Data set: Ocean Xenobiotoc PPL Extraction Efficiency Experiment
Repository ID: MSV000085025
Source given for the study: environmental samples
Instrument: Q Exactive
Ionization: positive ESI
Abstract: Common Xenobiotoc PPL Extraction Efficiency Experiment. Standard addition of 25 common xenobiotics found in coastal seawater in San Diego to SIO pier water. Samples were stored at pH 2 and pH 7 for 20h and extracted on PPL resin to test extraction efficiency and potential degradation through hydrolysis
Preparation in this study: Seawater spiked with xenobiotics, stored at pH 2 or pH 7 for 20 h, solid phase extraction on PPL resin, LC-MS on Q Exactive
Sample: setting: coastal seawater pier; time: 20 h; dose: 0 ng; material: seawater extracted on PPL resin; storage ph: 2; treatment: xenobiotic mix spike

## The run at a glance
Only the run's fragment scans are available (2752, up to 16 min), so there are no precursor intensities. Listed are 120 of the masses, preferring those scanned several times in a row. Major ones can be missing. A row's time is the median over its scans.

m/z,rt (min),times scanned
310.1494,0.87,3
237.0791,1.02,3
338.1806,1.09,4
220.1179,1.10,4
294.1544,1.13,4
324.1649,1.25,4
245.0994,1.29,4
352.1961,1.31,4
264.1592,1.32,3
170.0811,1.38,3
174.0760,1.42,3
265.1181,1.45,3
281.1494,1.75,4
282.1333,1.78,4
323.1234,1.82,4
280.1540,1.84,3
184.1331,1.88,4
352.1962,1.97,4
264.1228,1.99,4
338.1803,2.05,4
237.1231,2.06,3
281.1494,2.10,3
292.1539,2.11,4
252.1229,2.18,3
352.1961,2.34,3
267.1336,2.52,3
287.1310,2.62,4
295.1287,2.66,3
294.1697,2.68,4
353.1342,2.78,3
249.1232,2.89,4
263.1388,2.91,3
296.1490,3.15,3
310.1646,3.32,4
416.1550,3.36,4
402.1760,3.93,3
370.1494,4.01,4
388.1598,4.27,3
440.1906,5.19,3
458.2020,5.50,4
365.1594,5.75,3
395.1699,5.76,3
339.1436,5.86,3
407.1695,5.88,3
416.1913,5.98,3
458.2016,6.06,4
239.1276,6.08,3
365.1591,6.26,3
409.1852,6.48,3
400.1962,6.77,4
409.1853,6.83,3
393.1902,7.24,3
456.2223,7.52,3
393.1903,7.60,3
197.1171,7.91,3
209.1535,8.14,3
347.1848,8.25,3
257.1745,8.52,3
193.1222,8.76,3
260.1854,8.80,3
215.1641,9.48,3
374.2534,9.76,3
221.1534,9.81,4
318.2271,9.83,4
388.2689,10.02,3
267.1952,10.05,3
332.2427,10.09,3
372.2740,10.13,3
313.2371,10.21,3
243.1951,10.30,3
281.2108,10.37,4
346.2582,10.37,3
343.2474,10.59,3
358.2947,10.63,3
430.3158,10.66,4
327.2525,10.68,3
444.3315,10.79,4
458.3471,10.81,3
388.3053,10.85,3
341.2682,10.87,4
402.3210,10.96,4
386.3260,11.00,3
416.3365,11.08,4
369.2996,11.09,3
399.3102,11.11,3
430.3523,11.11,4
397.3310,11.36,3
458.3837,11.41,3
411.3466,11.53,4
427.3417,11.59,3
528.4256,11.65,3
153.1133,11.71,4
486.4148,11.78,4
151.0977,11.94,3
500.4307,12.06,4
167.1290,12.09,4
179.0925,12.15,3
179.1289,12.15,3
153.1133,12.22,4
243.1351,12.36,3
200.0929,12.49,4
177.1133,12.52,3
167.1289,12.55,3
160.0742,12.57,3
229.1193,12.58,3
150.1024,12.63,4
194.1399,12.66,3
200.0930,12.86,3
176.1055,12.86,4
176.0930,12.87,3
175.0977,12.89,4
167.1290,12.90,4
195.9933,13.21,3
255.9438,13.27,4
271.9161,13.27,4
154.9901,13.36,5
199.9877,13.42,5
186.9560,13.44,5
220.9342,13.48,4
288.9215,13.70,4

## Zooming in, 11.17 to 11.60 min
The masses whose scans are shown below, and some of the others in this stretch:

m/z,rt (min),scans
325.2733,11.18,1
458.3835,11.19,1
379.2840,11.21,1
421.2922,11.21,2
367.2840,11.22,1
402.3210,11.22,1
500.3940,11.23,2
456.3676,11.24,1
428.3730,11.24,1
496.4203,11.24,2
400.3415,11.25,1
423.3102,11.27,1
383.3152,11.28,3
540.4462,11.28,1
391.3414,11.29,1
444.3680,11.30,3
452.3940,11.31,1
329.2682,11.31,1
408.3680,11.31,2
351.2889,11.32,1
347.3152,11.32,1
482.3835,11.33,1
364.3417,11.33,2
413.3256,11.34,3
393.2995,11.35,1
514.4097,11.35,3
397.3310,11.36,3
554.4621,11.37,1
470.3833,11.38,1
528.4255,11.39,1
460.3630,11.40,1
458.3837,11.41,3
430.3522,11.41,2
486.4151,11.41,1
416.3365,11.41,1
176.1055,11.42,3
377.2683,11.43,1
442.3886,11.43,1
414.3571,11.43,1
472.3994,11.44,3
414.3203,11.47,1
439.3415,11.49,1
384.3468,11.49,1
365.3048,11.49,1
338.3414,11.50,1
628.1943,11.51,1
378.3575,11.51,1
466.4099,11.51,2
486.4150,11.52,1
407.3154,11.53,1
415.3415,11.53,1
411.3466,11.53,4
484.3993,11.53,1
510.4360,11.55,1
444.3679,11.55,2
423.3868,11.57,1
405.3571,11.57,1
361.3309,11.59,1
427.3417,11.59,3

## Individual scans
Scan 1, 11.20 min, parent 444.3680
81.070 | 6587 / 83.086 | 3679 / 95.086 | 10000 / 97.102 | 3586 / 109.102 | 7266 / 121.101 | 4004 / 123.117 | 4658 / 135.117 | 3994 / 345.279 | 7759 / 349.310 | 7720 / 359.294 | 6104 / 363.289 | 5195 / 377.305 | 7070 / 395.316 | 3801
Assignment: Assigned product ions: 377.305 C24H41O3+, 349.310 C23H41O2+, 123.117 C9H15+, 109.102 C8H13+, 95.086 C7H11+, 81.070 C6H9+. C25H50NO5+; most likely C25H46O5 as [M+NH4]+. No structure assigned. (p = 0.98) Likely class: Fatty Acyls.

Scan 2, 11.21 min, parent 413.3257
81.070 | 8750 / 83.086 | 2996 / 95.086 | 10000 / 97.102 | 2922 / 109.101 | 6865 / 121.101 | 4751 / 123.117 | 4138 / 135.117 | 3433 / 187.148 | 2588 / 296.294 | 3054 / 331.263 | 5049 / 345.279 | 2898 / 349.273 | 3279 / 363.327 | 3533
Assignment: Assigned product ions: 109.101 C8H13+, 95.086 C7H11+, 81.070 C6H9+. C24H45O5+; most likely C24H44O5 as [M+H]+. No structure assigned. (p = 0.73)

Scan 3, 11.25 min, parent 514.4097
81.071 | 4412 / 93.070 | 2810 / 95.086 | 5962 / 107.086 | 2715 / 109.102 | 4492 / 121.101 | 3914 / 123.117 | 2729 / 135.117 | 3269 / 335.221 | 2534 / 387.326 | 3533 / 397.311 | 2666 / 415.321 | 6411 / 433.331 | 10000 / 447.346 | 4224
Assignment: Fragment formulas: 415.321 C27H43O3+, 109.102 C8H13+, 95.086 C7H11+, 81.071 C6H9+. C29H56NO6+; most likely C29H52O6 as [M+NH4]+. No structure assigned. (p = 0.99)

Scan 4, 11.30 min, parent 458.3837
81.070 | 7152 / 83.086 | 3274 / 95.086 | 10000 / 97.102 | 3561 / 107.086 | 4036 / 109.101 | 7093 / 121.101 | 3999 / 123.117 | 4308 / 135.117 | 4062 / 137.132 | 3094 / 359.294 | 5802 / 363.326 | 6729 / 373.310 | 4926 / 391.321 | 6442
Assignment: Peaks explained: 363.326 C24H43O2+, 109.101 C8H13+, 95.086 C7H11+, 81.070 C6H9+. C26H52NO5+; most likely C26H48O5 as [M+NH4]+. No structure assigned. (p = 0.96)

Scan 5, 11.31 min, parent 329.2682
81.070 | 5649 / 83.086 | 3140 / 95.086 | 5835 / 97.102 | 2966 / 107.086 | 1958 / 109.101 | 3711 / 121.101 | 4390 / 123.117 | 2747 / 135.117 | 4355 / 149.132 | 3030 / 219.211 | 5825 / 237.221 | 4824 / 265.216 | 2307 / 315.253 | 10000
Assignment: Fragment formulas: 219.211 C16H27+, 95.086 C7H11+. C19H37O4+; most likely C19H36O4 as [M+H]+. No structure assigned. (p = 0.99)

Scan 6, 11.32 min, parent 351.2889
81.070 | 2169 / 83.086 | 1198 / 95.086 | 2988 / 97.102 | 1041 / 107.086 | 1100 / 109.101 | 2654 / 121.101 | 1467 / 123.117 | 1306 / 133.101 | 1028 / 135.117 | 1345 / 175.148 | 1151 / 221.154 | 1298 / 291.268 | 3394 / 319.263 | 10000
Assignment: Neutral losses: CH4O to 319.263, C2H4O2 to 291.268. Assigned ions: 121.101 C9H13+, 109.101 C8H13+, 95.086 C7H11+, 81.070 C6H9+. The ion is C22H39O3+. (p = 1.00)

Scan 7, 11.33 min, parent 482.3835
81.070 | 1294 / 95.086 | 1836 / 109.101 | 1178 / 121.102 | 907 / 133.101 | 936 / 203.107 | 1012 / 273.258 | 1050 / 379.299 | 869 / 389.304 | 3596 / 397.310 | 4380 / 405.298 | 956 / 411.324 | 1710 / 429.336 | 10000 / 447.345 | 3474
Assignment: Peaks explained: 397.310 C27H41O2+, 95.086 C7H11+, 81.070 C6H9+. C28H52NO5+; most likely C28H48O5 as [M+NH4]+. No structure assigned.

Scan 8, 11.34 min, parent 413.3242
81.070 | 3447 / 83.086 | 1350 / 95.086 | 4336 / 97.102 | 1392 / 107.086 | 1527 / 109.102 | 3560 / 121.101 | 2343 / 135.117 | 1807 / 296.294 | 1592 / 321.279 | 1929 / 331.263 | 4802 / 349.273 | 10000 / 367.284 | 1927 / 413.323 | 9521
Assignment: Neutral losses: C2H6O to 367.284. Low-mass fragments fit 135.117 C10H15+, 121.101 C9H13+, 109.102 C8H13+, 95.086 C7H11+, 81.070 C6H9+. No formula scored well. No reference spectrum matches.

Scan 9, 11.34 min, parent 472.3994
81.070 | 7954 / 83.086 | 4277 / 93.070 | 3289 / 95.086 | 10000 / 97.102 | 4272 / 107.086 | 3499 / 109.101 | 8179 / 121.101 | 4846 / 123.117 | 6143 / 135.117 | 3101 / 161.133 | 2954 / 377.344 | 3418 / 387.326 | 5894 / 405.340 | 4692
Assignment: Assigned product ions: 387.326 C26H43O2+, 123.117 C9H15+, 121.101 C9H13+, 109.101 C8H13+, 95.086 C7H11+, 81.070 C6H9+. C27H54NO5+; most likely C27H50O5 as [M+NH4]+. No structure assigned. (p = 0.95)

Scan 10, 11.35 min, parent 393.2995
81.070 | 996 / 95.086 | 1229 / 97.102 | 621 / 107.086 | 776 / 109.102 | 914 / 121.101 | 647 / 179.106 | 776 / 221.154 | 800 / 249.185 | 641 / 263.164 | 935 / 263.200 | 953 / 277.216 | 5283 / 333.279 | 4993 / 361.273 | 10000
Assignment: Neutral losses: C2H4O2 to 333.279. Peaks explained: 277.216 C18H29O2+, 263.200 C17H27O2+, 95.086 C7H11+, 81.070 C6H9+. The ion is C24H41O4+.

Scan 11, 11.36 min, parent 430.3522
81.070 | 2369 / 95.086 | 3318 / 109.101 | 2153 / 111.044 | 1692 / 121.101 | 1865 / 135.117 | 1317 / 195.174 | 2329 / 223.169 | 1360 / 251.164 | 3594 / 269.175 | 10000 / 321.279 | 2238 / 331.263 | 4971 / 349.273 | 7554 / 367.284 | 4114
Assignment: Comes out with scan 2, and together they fit one molecule, C24H44O5, as [M+H]+ there and [M+NH4]+ here. So this ion is probably C24H48NO5+.

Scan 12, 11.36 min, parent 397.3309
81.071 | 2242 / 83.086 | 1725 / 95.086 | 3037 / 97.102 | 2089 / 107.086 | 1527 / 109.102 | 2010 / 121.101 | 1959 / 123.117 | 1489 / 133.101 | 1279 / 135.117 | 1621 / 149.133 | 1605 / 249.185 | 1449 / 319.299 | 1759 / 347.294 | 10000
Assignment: Assigned product ions: 121.101 C9H13+, 109.102 C8H13+, 97.102 C7H13+, 95.086 C7H11+, 83.086 C6H11+, 81.071 C6H9+. The ion is C24H45O4+. (p = 0.99)

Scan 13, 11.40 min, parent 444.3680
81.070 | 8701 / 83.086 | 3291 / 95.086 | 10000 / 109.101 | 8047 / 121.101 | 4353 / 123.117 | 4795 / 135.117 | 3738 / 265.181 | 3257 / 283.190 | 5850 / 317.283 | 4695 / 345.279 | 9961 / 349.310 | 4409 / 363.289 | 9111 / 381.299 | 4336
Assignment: Fragments: 363.289 C23H39O3+, 109.101 C8H13+, 95.086 C7H11+, 81.070 C6H9+. C25H50NO5+; most likely C25H46O5 as [M+NH4]+. No structure assigned. (p = 0.97) Likely class: Fatty Acyls.

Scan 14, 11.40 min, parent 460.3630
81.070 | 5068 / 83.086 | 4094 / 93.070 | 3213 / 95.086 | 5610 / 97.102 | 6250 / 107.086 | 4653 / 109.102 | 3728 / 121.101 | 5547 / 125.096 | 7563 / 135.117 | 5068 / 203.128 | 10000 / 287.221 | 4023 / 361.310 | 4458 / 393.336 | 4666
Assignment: Assigned product ions: 203.128 C10H19O4+, 125.096 C8H13O+. C25H50NO6+; most likely C25H46O6 as [M+NH4]+. No structure assigned. (p = 0.88)

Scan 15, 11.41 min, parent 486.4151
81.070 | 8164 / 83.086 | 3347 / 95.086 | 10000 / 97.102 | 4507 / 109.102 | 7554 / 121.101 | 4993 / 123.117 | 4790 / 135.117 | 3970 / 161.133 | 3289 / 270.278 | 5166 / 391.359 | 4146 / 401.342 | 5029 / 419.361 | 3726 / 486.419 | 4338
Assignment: Assigned ions: 401.342 C27H45O2+, 123.117 C9H15+, 121.101 C9H13+, 109.102 C8H13+, 95.086 C7H11+, 81.070 C6H9+. The ion is C28H56NO5+. (p = 0.97)

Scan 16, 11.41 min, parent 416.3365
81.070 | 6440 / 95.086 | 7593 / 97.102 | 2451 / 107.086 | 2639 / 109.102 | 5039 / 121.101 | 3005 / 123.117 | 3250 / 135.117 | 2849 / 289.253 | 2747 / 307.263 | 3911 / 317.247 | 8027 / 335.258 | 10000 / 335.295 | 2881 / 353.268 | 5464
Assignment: Peaks explained: 317.247 C21H33O2+, 109.102 C8H13+, 95.086 C7H11+, 81.070 C6H9+. C23H46NO5+; most likely C23H42O5 as [M+NH4]+. No structure assigned. (p = 0.95)

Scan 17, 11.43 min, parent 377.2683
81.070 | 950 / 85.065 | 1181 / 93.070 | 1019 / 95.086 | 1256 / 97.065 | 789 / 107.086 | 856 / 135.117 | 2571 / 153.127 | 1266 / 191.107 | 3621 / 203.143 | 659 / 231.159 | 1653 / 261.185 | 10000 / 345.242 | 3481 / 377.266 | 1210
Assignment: Peaks explained: 261.185 C17H25O2+, 231.159 C12H23O4+, 191.107 C12H15O2+, 153.127 C10H17O+, 135.117 C10H15+, 95.086 C7H11+. C23H37O4+; most likely C23H36O4 as [M+H]+. No structure assigned. (p = 0.89)

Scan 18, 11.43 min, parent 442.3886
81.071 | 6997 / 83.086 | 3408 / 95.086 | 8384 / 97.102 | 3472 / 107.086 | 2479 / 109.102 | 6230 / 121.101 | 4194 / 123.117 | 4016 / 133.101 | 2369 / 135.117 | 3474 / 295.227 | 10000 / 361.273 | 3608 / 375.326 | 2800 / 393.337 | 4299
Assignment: Fragments: 393.337 C25H45O3+, 109.102 C8H13+, 95.086 C7H11+, 81.071 C6H9+. The ion is C26H52NO4+. (p = 1.00)

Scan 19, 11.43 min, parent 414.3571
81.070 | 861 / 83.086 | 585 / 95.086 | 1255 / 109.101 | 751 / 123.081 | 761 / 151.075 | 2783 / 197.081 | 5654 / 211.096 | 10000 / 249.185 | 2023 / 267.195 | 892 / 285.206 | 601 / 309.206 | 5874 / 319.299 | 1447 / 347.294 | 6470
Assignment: Assigned ions: 151.075 C9H11O2+, 95.086 C7H11+, 81.070 C6H9+. C24H48NO4+; most likely C24H44O4 as [M+NH4]+. No structure assigned.

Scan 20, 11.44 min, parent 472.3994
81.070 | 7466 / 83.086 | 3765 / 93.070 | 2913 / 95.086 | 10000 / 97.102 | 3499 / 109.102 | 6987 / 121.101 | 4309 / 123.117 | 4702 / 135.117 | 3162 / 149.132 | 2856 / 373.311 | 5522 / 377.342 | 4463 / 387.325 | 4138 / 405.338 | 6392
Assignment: Peaks explained: 95.086 C7H11+, 81.070 C6H9+. C27H54NO5+; most likely C27H50O5 as [M+NH4]+. No structure assigned. (p = 0.98)

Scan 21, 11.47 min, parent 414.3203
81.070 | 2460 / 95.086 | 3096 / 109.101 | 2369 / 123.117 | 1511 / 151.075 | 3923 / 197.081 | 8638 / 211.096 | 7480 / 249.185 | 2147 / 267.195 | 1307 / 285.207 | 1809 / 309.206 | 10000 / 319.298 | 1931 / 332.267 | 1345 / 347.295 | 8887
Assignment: Low-mass fragments fit 123.117 C9H15+, 109.101 C8H13+, 95.086 C7H11+, 81.070 C6H9+. No formula scored well. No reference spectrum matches.

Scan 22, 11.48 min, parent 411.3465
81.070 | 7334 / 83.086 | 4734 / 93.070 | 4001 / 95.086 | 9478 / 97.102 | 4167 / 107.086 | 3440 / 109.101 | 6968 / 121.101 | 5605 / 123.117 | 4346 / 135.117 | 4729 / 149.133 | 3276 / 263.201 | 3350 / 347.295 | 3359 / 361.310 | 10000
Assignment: Peaks explained: 109.101 C8H13+, 95.086 C7H11+, 81.070 C6H9+. C25H47O4+; most likely C25H46O4 as [M+H]+. No structure assigned. (p = 0.88)

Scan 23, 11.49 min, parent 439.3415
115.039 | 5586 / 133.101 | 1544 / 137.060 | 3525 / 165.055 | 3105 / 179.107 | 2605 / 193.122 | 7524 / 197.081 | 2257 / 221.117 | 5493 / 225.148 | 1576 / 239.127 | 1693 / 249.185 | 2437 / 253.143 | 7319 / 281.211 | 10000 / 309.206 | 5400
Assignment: Assigned product ions: 281.211 C17H29O3+, 253.143 C14H21O4+, 193.122 C12H17O2+, 115.039 C5H7O3+. C26H47O5+; most likely C26H46O5 as [M+H]+. No structure assigned. (p = 0.86)

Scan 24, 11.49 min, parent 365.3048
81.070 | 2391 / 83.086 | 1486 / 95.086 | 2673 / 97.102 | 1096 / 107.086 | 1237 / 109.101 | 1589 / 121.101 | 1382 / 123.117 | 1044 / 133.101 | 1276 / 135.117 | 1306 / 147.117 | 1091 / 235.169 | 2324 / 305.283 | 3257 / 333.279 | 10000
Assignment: Peaks explained: 235.169 C15H23O2+, 121.101 C9H13+, 109.101 C8H13+, 95.086 C7H11+, 83.086 C6H11+, 81.070 C6H9+. The ion is C23H41O3+. (p = 1.00)

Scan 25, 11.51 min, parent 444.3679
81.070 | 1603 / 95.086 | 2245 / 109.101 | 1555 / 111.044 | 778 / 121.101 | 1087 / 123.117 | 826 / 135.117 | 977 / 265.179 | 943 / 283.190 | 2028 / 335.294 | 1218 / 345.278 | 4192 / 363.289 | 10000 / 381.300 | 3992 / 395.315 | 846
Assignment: Peaks explained: 109.101 C8H13+, 95.086 C7H11+, 81.070 C6H9+. C25H50NO5+; most likely C25H46O5 as [M+NH4]+. No structure assigned.

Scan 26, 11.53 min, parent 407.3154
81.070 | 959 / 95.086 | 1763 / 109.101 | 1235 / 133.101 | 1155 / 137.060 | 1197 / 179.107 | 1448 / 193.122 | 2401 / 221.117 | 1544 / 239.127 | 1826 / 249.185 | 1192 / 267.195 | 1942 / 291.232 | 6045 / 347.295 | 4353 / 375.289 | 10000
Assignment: Neutral losses: C2H4O2 to 347.295. Assigned ions: 375.289 C24H39O3+, 347.295 C23H39O2+, 291.232 C19H31O2+, 221.117 C13H17O3+, 193.122 C12H17O2+, 95.086 C7H11+. Tentative composition C25H43O4+. (p = 0.90)

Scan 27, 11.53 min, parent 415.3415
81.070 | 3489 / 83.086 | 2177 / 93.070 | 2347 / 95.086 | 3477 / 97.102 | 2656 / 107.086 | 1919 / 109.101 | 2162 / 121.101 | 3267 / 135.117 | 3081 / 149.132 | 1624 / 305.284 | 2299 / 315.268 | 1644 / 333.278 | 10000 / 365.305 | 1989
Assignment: Assigned ions: 95.086 C7H11+, 81.070 C6H9+. C24H47O5+; most likely C24H46O5 as [M+H]+. No structure assigned. (p = 0.98)

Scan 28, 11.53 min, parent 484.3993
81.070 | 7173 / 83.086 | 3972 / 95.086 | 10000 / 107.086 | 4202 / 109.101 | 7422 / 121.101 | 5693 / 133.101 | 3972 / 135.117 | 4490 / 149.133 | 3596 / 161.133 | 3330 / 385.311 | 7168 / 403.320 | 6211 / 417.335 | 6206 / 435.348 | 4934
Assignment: Assigned product ions: 109.101 C8H13+, 95.086 C7H11+, 81.070 C6H9+. C28H54NO5+; most likely C28H50O5 as [M+NH4]+. No structure assigned. (p = 0.96)

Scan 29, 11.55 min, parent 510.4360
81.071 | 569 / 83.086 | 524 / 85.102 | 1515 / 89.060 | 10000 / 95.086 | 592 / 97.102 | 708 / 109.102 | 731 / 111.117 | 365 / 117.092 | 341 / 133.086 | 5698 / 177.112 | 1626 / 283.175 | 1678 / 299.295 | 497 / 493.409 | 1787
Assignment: Fragment formulas: 283.175 C12H27O7+, 109.102 C8H13+, 97.102 C7H13+, 85.102 C6H13+. C27H60NO7+; most likely C27H56O7 as [M+NH4]+. No structure assigned. (p = 0.96). Likely class: Organooxygen compounds.
Possible structures for C27H56O7 [M+NH4]+ (probability):
- CCCCCCCCCCCCCCCOCCOCCOCCOCCOCCOCCO: 50%
- something else: 50%

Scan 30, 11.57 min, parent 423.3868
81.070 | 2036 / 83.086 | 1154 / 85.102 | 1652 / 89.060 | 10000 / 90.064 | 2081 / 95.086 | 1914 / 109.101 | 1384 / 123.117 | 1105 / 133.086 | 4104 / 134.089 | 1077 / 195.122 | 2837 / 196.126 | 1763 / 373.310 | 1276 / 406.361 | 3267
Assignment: Tentative composition C23H52NO5+. The selected precursor is its M+1 isotope peak. (p = 0.72)

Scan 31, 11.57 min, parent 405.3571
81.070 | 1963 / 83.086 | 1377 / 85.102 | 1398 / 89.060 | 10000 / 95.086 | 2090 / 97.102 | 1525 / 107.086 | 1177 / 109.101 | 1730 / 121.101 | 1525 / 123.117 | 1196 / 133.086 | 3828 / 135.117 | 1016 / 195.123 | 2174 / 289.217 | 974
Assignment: Tentative composition C23H49O5+. This ion alone may not settle the call. (p = 0.70)

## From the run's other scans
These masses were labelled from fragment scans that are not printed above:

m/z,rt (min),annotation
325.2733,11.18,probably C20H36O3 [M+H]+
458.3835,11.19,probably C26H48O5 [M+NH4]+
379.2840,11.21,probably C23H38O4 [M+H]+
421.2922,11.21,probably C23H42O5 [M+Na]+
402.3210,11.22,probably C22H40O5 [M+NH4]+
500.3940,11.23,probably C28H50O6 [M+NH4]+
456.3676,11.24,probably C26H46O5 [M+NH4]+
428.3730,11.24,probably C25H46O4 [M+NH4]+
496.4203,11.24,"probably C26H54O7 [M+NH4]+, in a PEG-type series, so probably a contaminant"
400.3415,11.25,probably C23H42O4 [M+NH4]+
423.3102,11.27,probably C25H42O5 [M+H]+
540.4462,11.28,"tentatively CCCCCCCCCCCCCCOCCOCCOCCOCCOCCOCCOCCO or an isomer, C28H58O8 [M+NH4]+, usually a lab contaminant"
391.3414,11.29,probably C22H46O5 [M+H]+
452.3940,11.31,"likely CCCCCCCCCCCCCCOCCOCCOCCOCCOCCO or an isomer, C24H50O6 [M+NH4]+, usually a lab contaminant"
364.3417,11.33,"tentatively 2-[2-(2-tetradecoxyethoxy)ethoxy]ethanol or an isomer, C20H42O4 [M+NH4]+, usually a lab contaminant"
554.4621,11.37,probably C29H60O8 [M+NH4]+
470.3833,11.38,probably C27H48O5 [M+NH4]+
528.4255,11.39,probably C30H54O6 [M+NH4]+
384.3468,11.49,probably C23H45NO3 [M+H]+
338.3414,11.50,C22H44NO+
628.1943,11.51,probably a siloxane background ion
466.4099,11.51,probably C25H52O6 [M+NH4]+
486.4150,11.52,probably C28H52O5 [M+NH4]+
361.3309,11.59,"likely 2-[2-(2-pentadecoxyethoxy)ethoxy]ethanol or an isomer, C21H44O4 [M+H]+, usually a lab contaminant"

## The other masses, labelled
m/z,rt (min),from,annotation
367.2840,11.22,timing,probably [M+H-H2O]+ of the molecule that gives 402.3210 (C22H40O5)
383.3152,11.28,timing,probably [M+H]+ of the molecule that gives 400.3415 (C23H42O4)
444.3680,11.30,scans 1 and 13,probably C25H46O5 [M+NH4]+
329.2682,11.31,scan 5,probably C19H36O4 [M+H]+
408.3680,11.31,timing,probably [M+NH4]+ of the molecule that gives 391.3414 (C22H46O5)
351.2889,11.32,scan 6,C22H39O3+
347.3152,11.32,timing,"probably [M+H]+ of the molecule that gives 364.3417 (tentatively 2-[2-(2-tetradecoxyethoxy)ethoxy]ethanol or an isomer), usually a lab contaminant"
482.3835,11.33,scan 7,probably C28H48O5 [M+NH4]+
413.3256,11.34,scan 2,probably C24H44O5 [M+H]+
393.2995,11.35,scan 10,probably C24H41O4+
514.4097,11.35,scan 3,probably C29H52O6 [M+NH4]+
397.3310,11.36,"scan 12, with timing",probably [M+H]+ of the molecule that gives 414.3571 (C24H44O4)
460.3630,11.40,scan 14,probably C25H46O6 [M+NH4]+
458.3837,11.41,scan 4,probably C26H48O5 [M+NH4]+
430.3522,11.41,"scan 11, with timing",probably [M+NH4]+ of the molecule that gives 413.3256 (C24H44O5)
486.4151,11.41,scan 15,C28H56NO5+
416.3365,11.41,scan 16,probably C23H42O5 [M+NH4]+
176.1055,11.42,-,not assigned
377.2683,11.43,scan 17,probably C23H36O4 [M+H]+
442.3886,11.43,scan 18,C26H52NO4+
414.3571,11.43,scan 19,probably C24H44O4 [M+NH4]+
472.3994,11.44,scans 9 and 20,probably C27H50O5 [M+NH4]+
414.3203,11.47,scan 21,not assigned
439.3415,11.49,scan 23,probably C26H46O5 [M+H]+
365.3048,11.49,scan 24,C23H41O3+
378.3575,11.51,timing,"probably [M+NH4]+ of the molecule that gives 361.3309 (likely 2-[2-(2-pentadecoxyethoxy)ethoxy]ethanol or an isomer), usually a lab contaminant"
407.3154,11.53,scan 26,tentatively C25H43O4+
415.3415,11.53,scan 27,probably C24H46O5 [M+H]+
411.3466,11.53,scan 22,probably C25H46O4 [M+H]+
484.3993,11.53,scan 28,probably C28H50O5 [M+NH4]+
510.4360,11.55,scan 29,probably C27H56O7 [M+NH4]+
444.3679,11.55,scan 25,probably C25H46O5 [M+NH4]+
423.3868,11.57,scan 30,perhaps an isotope peak of C23H52NO5+
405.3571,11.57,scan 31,tentatively C23H49O5+
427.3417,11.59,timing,probably [M+H]+ of the molecule that gives 444.3679 (C25H46O5)

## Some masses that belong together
- At 11.22 min, 2 masses probably come from one molecule, C22H40O5: 402.3210 [M+NH4]+ and 367.2840 [M+H-H2O]+.
- At 11.25 min, 2 masses probably come from one molecule, C23H42O4: 400.3415 [M+NH4]+ and 383.3152 [M+H]+.
- At 11.29 min, 2 masses probably come from one molecule, C22H46O5: 391.3414 [M+H]+ and 408.3680 [M+NH4]+.
- At 11.33 min, 2 masses probably come from one molecule, tentatively 2-[2-(2-tetradecoxyethoxy)ethoxy]ethanol or an isomer (C20H42O4), usually a lab contaminant: 364.3417 [M+NH4]+ and 347.3152 [M+H]+.
- At 11.34 min, 2 masses probably come from one molecule, C24H44O5: 413.3256 [M+H]+ and 430.3522 [M+NH4]+.
- At 11.43 min, 2 masses probably come from one molecule, C24H44O4: 414.3571 [M+NH4]+ and 397.3310 [M+H]+.
- At 11.55 min, 2 masses probably come from one molecule, C25H46O5: 444.3679 [M+NH4]+ and 427.3417 [M+H]+.
- At 11.59 min, 2 masses probably come from one molecule, likely 2-[2-(2-pentadecoxyethoxy)ethoxy]ethanol or an isomer (C21H44O4), usually a lab contaminant: 361.3309 [M+H]+ and 378.3575 [M+NH4]+.